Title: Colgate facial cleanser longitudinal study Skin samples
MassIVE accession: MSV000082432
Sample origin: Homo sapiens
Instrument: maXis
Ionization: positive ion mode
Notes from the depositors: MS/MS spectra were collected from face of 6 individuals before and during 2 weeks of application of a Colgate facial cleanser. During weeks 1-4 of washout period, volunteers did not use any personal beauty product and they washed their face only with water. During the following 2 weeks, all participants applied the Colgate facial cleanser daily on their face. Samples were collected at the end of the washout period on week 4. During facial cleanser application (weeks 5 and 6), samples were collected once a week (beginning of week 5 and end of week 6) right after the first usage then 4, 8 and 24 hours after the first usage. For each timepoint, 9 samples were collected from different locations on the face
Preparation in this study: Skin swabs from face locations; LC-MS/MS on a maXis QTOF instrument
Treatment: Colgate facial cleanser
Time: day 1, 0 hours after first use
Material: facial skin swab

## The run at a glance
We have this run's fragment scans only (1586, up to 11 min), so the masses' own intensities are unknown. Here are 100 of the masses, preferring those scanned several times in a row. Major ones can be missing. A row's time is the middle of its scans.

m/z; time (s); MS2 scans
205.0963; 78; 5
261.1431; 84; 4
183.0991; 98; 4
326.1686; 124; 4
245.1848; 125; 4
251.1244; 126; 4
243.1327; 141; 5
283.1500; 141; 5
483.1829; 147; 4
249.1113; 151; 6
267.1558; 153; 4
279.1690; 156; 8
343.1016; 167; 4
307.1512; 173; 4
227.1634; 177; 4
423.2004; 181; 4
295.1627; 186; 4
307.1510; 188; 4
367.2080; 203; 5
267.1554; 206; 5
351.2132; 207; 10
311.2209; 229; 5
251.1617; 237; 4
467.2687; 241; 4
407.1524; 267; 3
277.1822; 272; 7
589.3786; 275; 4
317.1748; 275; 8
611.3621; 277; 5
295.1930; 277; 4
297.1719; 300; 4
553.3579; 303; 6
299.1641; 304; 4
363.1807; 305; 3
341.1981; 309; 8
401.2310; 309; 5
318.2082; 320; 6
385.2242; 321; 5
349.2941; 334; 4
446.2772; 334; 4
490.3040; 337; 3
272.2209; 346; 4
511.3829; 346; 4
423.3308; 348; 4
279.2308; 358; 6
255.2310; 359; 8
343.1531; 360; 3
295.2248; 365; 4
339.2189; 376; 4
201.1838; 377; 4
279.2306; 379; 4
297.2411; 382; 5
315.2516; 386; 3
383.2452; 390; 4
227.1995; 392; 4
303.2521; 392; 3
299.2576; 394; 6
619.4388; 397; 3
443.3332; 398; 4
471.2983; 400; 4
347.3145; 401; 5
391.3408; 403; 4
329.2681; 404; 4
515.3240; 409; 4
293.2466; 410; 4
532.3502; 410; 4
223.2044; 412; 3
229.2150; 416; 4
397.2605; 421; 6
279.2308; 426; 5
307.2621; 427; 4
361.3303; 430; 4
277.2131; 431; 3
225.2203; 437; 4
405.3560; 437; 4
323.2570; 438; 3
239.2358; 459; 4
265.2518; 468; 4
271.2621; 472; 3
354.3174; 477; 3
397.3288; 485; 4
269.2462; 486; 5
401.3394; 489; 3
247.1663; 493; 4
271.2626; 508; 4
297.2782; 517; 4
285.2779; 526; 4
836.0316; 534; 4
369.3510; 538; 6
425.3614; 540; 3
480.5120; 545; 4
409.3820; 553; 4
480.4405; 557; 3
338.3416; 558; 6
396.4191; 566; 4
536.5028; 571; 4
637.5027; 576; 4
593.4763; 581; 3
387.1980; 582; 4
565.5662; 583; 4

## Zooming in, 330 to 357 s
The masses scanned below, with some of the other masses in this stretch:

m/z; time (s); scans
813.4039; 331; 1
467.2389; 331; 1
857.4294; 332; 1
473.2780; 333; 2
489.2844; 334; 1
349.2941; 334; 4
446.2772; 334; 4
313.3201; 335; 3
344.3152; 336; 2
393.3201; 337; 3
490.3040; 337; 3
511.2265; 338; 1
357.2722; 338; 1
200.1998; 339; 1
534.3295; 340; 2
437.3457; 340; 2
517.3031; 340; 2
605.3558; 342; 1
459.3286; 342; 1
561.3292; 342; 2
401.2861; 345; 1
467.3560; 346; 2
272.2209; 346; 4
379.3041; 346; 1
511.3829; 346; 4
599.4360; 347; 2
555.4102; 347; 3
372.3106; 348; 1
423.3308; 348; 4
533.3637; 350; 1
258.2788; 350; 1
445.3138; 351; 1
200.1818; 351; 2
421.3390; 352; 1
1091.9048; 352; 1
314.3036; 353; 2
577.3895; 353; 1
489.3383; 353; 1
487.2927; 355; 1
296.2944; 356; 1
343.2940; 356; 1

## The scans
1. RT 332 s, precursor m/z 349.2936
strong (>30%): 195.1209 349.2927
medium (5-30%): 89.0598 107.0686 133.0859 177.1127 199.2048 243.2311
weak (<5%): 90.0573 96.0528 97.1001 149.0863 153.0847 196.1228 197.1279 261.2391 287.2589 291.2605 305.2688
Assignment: Ion C19H41O5+, likely [M+H]+ of C19H40O5; structure open. (p = 0.94). Likely class: Organooxygen compounds.
Candidates for C19H40O5 [M+H]+, with the chance of each:
  2-[2-[2-(2-undecoxyethoxy)ethoxy]ethoxy]ethanol, CCCCCCCCCCCOCCOCCOCCOCCO: 7%
  2-[2-[2-(2-undecan-2-yloxyethoxy)ethoxy]ethoxy]ethanol, CCCCCCCCCC(C)OCCOCCOCCOCCO: 6%
  something else: 87%
Annotated peaks:
  97.1001 C7H13+
  195.1209 C8H19O5+ loss of C11H22
  199.2048 C13H27O+ loss of C6H14O4
  243.2311 C15H31O2+ loss of C4H10O3
  305.2688 C17H37O4+ loss of C2H4O
  349.2927 C19H41O5+ (precursor)

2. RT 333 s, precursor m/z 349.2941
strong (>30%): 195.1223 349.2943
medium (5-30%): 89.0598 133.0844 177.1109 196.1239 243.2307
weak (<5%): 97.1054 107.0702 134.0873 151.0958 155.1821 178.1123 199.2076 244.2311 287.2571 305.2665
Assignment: Ion C19H41O5+, likely [M+H]+ of C19H40O5; structure open. (p = 0.95). Likely class: Organooxygen compounds.
Candidates for C19H40O5 [M+H]+, with the chance of each:
  2-[2-[2-(2-undecoxyethoxy)ethoxy]ethoxy]ethanol, CCCCCCCCCCCOCCOCCOCCOCCO: 7%
  2-[2-[2-(2-undecan-2-yloxyethoxy)ethoxy]ethoxy]ethanol, CCCCCCCCCC(C)OCCOCCOCCOCCO: 6%
  something else: 87%
Annotated peaks:
  107.0702 C4H11O3+
  151.0958 C6H15O4+ loss of C13H26O
  195.1223 C8H19O5+ loss of C11H22
  243.2307 C15H31O2+ loss of C4H10O3
  305.2665 C17H37O4+ loss of C2H4O
  349.2943 C19H41O5+ (precursor)

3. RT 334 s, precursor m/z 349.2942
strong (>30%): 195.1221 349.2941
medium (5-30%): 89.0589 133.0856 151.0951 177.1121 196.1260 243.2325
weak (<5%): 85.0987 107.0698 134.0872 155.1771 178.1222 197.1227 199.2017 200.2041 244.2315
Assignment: Ion C19H41O5+, likely [M+H]+ of C19H40O5; structure open. (p = 0.95). Likely class: Organooxygen compounds.
Candidates for C19H40O5 [M+H]+, with the chance of each:
  2-[2-[2-(2-undecoxyethoxy)ethoxy]ethoxy]ethanol, CCCCCCCCCCCOCCOCCOCCOCCO: 7%
  2-[2-[2-(2-undecan-2-yloxyethoxy)ethoxy]ethoxy]ethanol, CCCCCCCCCC(C)OCCOCCOCCOCCO: 6%
  something else: 87%
Annotated peaks:
  107.0698 C4H11O3+
  151.0951 C6H15O4+ loss of C13H26O
  195.1221 C8H19O5+ loss of C11H22
  243.2325 C15H31O2+ loss of C4H10O3
  349.2941 C19H41O5+ (precursor)

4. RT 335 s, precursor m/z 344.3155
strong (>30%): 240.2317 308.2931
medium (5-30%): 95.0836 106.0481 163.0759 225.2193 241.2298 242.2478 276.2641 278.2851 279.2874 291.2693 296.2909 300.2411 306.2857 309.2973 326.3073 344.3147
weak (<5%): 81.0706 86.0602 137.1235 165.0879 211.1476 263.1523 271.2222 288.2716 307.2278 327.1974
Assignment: Ion C20H42NO3+, likely [M+H]+ of C20H41NO3; structure open. (p = 0.90).
Annotated peaks:
  81.0706 C6H9+
  225.2193 C15H29O+ loss of C5H13NO2
  240.2317 C15H30NO+ loss of C5H12O2
  242.2478 C15H32NO+ loss of C5H10O2
  278.2851 C19H36N+
  291.2693 C20H35O+ loss of 2 H2O + NH3
  308.2931 C20H38NO+ loss of 2 H2O
  326.3073 C20H40NO2+ loss of H2O
  344.3147 C20H42NO3+ (precursor)

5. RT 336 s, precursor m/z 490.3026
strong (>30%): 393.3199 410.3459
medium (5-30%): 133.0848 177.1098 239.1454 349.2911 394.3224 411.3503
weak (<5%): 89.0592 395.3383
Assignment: Ion C21H48NO9S+, likely [M+NH4]+ of C21H44O9S; structure open. (p = 0.93).
Candidates for C21H44O9S [M+NH4]+, with the chance of each:
  CCCCCCCCCCCOCCOCCOCCOCCOCCOS(=O)(=O)O (in silico): 17%
  something else: 83%
Annotated peaks:
  89.0592 C4H9O2+
  133.0848 C6H13O3+
  239.1454 C14H23OS+
  393.3199 C21H45O6+ loss of H3NO3S

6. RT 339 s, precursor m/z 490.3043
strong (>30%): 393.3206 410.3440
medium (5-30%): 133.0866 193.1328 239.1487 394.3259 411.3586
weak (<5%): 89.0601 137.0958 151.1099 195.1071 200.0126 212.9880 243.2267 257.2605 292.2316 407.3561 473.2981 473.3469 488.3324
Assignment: Ion C21H48NO9S+, likely [M+NH4]+ of C21H44O9S; structure open. (p = 0.91). Likely class: Organic sulfuric acids and derivatives.
Candidates for C21H44O9S [M+NH4]+, with the chance of each:
  CCCCCCCCCCCOCCOCCOCCOCCOCCOS(=O)(=O)O (in silico): 17%
  something else: 83%
Annotated peaks:
  133.0866 C6H13O3+
  239.1487 C10H23O6+
  393.3206 C21H45O6+ loss of H3NO3S

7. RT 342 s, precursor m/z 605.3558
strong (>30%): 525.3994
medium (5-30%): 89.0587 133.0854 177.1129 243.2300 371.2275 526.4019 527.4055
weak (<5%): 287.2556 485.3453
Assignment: Ion C27H57O12S+, likely [M+H]+ of C27H56O12S; structure open. (p = 0.97). Likely class: Organic sulfuric acids and derivatives.
Candidates for C27H56O12S [M+H]+, with the chance of each:
  CCCCCCCCCCCOCCOCCOCCOCCOCCOCCOCCOCCOS(=O)(=O)O (in silico): 22%
  something else: 78%
Annotated peaks:
  89.0587 C4H9O2+
  133.0854 C6H13O3+
  177.1129 C8H17O4+
  243.2300 C15H31O2+
  371.2275 C16H35O9+
  525.3994 C27H57O9+ loss of SO3

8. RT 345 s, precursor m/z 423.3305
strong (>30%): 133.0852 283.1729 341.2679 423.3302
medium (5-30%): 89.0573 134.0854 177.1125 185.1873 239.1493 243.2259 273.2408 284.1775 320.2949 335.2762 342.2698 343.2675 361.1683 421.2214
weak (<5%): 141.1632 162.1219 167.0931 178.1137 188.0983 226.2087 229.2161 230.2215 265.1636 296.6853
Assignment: Ion C22H47O7+, likely [M+H]+ of C22H46O7; structure open. (p = 0.95). Likely class: Organooxygen compounds.
Candidates for C22H46O7 [M+H]+, with the chance of each:
  CCCCCCCCCCOCCOCCOCCOCCOCCOCCO: 51%
  CC(C)CCCCCCCOCCOCCOCCOCCOCCOCCO: 3%
  something else: 46%
Annotated peaks:
  133.0852 C6H13O3+
  141.1632 C10H21+
  177.1125 C8H17O4+
  229.2161 C14H29O2+ loss of C8H18O5
  239.1493 C10H23O6+ loss of C12H24O
  265.1636 C12H25O6+ loss of C10H22O
  273.2408 C16H33O3+ loss of C6H14O4
  283.1729 C12H27O7+ loss of C10H20
  335.2762 C18H39O5+ loss of C4H8O2
  341.2679 C20H37O4+
  423.3302 C22H47O7+ (precursor)

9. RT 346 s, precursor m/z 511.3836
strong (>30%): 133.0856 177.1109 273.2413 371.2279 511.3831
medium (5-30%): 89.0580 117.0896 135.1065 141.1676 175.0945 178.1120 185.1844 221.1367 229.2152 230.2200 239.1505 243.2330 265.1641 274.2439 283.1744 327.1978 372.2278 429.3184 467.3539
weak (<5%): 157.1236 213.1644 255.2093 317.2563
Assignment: Ion C26H55O9+, likely [M+H]+ of C26H54O9; structure open. (p = 0.94). Likely class: Organooxygen compounds.
Candidates for C26H54O9 [M+H]+, with the chance of each:
  CCCCCCCCCCOCCOCCOCCOCCOCCOCCOCCOCCO: 27%
  something else: 73%
Annotated peaks:
  117.0896 C6H13O2+
  133.0856 C6H13O3+
  177.1109 C8H17O4+
  213.1644 C16H21+
  221.1367 C10H21O5+
  229.2152 C14H29O2+
  239.1505 C10H23O6+
  243.2330 C15H31O2+
  255.2093 C19H27+
  265.1641 C12H25O6+
  273.2413 C16H33O3+
  283.1744 C12H27O7+
  371.2279 C16H35O9+ loss of C10H20
  429.3184 C24H45O6+
  467.3539 C24H51O8+ loss of C2H4O
  511.3831 C26H55O9+ (precursor)

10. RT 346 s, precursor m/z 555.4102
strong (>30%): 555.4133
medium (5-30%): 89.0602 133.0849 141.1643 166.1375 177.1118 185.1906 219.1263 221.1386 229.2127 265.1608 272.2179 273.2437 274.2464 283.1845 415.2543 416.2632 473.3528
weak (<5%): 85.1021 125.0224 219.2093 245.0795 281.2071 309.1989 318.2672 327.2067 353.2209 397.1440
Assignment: Ion C28H59O10+, likely [M+H]+ of C28H58O10; structure open. (p = 0.90). Likely class: Organooxygen compounds.
Candidates for C28H58O10 [M+H]+, with the chance of each:
  CCCCCCCCCCOCCOCCOCCOCCOCCOCCOCCOCCOCCO: 27%
  something else: 73%
Annotated peaks:
  85.1021 C6H13+
  89.0602 C4H9O2+
  125.0224 C6H5O3+
  133.0849 C6H13O3+
  141.1643 C10H21+
  177.1118 C8H17O4+
  185.1906 C12H25O+
  219.2093 C16H27+
  221.1386 C10H21O5+
  273.2437 C16H33O3+
  415.2543 C18H39O10+ loss of C10H20
  555.4133 C28H59O10+ (precursor)

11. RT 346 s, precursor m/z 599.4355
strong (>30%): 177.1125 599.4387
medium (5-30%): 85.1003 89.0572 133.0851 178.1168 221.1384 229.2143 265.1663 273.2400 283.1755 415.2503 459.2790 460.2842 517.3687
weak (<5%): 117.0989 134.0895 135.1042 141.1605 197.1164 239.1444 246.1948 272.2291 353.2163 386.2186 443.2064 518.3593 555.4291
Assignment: Best ion formula, uncertain: C30H63O11+. (p = 0.82).
Candidates for C30H62O11 [M+H]+, with the chance of each:
  CCCCCCCCCCOCCOCCOCCOCCOCCOCCOCCOCCOCCOCCO: 15%
  CCCCCCCCCCCCOOCCOCCOCCOCCOCCOCCOCCOCCOCCO: 5%
  CCCCCCC(CCC)OCCOCCOCCOCCOCCOCCOCCOCCOCCOCCO: 4%
  something else: 76%
Annotated peaks:
  85.1003 C6H13+
  133.0851 C6H13O3+
  177.1125 C8H17O4+
  197.1164 C11H17O3+
  221.1384 C10H21O5+
  229.2143 C14H29O2+
  239.1444 C17H19O+
  265.1663 C12H25O6+
  273.2400 C16H33O3+
  283.1755 C12H27O7+
  353.2163 C16H33O8+
  415.2503 C18H39O10+ loss of C12H24O
  459.2790 C20H43O11+ loss of C10H20
  517.3687 C28H53O8+
  599.4387 C30H63O11+ (precursor)

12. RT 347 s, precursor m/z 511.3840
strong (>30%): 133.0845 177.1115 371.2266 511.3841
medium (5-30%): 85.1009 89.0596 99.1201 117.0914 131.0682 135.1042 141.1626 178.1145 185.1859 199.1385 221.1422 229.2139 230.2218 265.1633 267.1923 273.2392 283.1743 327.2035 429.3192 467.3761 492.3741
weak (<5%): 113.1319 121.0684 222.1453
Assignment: Ion C26H55O9+, likely [M+H]+ of C26H54O9; structure open. (p = 0.93). Likely class: Organooxygen compounds.
Candidates for C26H54O9 [M+H]+, with the chance of each:
  CCCCCCCCCCOCCOCCOCCOCCOCCOCCOCCOCCO: 27%
  something else: 73%
Annotated peaks:
  85.1009 C6H13+
  89.0596 C4H9O2+
  113.1319 C8H17+
  117.0914 C6H13O2+
  133.0845 C6H13O3+
  141.1626 C10H21+
  177.1115 C8H17O4+
  265.1633 C12H25O6+
  283.1743 C12H27O7+
  327.2035 C14H31O8+ loss of C12H24O
  371.2266 C16H35O9+ loss of C10H20
  429.3192 C24H45O6+
  511.3841 C26H55O9+ (precursor)

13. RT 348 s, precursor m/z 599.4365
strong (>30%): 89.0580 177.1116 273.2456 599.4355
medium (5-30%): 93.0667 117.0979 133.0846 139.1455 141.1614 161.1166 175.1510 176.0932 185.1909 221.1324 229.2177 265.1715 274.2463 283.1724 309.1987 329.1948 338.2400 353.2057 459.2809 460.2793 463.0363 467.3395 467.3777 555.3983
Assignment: Ion C30H63O11+, likely [M+H]+ of C30H62O11; structure open. (p = 0.74).
Candidates for C30H62O11 [M+H]+, with the chance of each:
  CCCCCCCCCCOCCOCCOCCOCCOCCOCCOCCOCCOCCOCCO: 18%
  CCCCCCCCCCC(O)COCCOCCOCCOCCOCCOCCOCCOCCOCCO: 11%
  CCCCCCCCCCCCOOCCOCCOCCOCCOCCOCCOCCOCCOCCO: 11%
  CCCCCCC(CCC)OCCOCCOCCOCCOCCOCCOCCOCCOCCOCCO: 7%
  CCCCCCCOCCOCCOCCOCCOCCOCCOCCOCCOCCOCCOC(C)C: 6%
  something else: 47%
Annotated peaks:
  133.0846 C6H13O3+
  161.1166 C8H17O3+
  177.1116 C8H17O4+
  185.1909 C12H25O+
  221.1324 C17H17+
  229.2177 C14H29O2+
  283.1724 C12H27O7+
  329.1948 C17H29O6+
  459.2809 C20H43O11+ loss of C10H20
  467.3395 C27H47O6+
  599.4355 C30H63O11+ (precursor)

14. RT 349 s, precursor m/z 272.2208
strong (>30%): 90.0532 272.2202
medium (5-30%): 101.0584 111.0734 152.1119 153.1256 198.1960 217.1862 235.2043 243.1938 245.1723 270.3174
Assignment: The ion is C15H30NO3+. A better scan would help confirm this. Some main peaks are unassigned, so the spectrum may be mixed.

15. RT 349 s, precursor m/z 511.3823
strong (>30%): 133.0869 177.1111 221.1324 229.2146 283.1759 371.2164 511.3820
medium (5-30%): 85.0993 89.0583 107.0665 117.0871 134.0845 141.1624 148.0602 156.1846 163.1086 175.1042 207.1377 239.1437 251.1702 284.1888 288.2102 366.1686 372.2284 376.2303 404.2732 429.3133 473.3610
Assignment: Best ion formula, uncertain: C26H55O9+. Some main peaks are unassigned, so the spectrum may be mixed.

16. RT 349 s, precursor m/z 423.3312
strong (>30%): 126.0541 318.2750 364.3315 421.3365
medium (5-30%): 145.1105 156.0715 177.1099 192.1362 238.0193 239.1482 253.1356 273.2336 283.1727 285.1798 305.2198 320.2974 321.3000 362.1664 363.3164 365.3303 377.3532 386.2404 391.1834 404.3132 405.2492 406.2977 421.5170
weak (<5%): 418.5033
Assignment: Best ion formula, uncertain: C22H47O7+. A better scan would help confirm this. Some main peaks are unassigned, so the spectrum may be mixed.

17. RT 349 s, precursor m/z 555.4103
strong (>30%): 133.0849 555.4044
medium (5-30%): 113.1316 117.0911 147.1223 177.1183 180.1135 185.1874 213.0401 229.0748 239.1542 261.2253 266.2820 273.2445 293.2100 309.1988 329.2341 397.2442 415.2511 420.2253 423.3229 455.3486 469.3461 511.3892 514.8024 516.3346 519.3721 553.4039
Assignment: Best ion formula, uncertain: C28H59O10+. A better scan would help confirm this.

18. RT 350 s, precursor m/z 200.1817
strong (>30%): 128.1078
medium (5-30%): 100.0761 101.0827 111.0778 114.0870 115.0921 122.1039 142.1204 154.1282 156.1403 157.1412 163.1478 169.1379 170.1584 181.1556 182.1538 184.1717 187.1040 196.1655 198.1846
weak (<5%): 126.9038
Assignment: Unknown.

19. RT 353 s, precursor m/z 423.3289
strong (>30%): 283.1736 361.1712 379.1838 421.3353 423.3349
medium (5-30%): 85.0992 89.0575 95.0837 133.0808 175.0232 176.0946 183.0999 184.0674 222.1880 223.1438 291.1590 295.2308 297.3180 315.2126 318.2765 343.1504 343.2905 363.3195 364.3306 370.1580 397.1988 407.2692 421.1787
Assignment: Best ion formula, uncertain: C22H47O7+. A better scan would help confirm this. Some main peaks are unassigned, so the spectrum may be mixed.

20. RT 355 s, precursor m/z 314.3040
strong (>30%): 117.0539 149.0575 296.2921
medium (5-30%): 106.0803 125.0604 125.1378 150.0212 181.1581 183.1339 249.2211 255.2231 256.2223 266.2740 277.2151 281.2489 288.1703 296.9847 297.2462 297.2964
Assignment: Best ion formula, uncertain: C19H40NO2+. Some main peaks are unassigned, so the spectrum may be mixed.

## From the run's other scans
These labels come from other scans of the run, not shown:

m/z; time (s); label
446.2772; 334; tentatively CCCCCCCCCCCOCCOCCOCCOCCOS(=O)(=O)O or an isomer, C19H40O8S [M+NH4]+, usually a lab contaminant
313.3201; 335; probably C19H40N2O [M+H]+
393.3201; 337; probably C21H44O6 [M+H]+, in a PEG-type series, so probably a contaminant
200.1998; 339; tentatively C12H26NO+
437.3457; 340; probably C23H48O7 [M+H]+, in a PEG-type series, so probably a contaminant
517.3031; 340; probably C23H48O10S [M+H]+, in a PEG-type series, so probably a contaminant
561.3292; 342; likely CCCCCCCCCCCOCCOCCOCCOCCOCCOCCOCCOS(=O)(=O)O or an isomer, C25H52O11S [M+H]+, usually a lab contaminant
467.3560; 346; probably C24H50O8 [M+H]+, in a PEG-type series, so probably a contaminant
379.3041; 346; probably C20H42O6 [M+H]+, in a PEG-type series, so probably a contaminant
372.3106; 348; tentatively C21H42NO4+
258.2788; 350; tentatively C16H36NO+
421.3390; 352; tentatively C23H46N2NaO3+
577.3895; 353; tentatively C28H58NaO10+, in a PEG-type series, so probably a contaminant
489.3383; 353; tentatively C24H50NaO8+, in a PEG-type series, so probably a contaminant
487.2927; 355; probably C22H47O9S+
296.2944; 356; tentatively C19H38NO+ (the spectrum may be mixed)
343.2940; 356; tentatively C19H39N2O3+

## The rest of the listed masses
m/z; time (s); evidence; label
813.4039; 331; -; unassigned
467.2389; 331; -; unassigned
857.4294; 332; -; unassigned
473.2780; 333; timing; probably [M+H]+ of the molecule that gives 490.3040 (C21H44O9S)
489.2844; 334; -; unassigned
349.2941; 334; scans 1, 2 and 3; probably C19H40O5 [M+H]+, in a PEG-type series, so probably a contaminant
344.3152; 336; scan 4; probably C20H41NO3 [M+H]+
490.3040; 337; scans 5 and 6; probably C21H44O9S [M+NH4]+
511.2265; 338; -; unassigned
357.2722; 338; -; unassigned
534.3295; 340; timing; probably [M+NH4]+ of the molecule that gives 517.3031 (C23H48O10S), in a PEG-type series, so probably a contaminant
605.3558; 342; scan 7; probably C27H56O12S [M+H]+, in a PEG-type series, so probably a contaminant
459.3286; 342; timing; probably [M+Na]+ of the molecule that gives 437.3457 (C23H48O7), in a PEG-type series, so probably a contaminant
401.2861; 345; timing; probably [M+Na]+ of the molecule that gives 379.3041 (C20H42O6), in a PEG-type series, so probably a contaminant
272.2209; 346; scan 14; probably C15H30NO3+ (the spectrum may be mixed)
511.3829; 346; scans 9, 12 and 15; probably C26H54O9 [M+H]+, in a PEG-type series, so probably a contaminant
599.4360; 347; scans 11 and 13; probably C30H62O11 [M+H]+, in a PEG-type series, so probably a contaminant
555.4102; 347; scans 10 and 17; probably C28H58O10 [M+H]+, in a PEG-type series, so probably a contaminant
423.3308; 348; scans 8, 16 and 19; probably C22H46O7 [M+H]+, in a PEG-type series, so probably a contaminant
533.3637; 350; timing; probably [M+Na]+ of the molecule that gives 511.3829 (C26H54O9), in a PEG-type series, so probably a contaminant
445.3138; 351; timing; probably [M+Na]+ of the molecule that gives 423.3308 (C22H46O7), in a PEG-type series, so probably a contaminant
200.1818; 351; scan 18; unassigned
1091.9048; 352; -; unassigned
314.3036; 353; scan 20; tentatively C19H40NO2+ (the spectrum may be mixed)

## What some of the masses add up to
- At 337 s, 2 masses probably come from one molecule, C21H44O9S: 490.3040 [M+NH4]+ and 473.2780 [M+H]+.
- At 340 s, 2 masses probably come from one molecule, C23H48O7, in a PEG-type series, so probably a contaminant: 437.3457 [M+H]+ and 459.3286 [M+Na]+.
- At 340 s, 2 masses probably come from one molecule, C23H48O10S, in a PEG-type series, so probably a contaminant: 517.3031 [M+H]+ and 534.3295 [M+NH4]+.
- At 346 s, 2 masses probably come from one molecule, C20H42O6, in a PEG-type series, so probably a contaminant: 379.3041 [M+H]+ and 401.2861 [M+Na]+.
- At 346 s, 2 masses probably come from one molecule, C26H54O9, in a PEG-type series, so probably a contaminant: 511.3829 [M+H]+ and 533.3637 [M+Na]+.
- At 348 s, 2 masses probably come from one molecule, C22H46O7, in a PEG-type series, so probably a contaminant: 423.3308 [M+H]+ and 445.3138 [M+Na]+.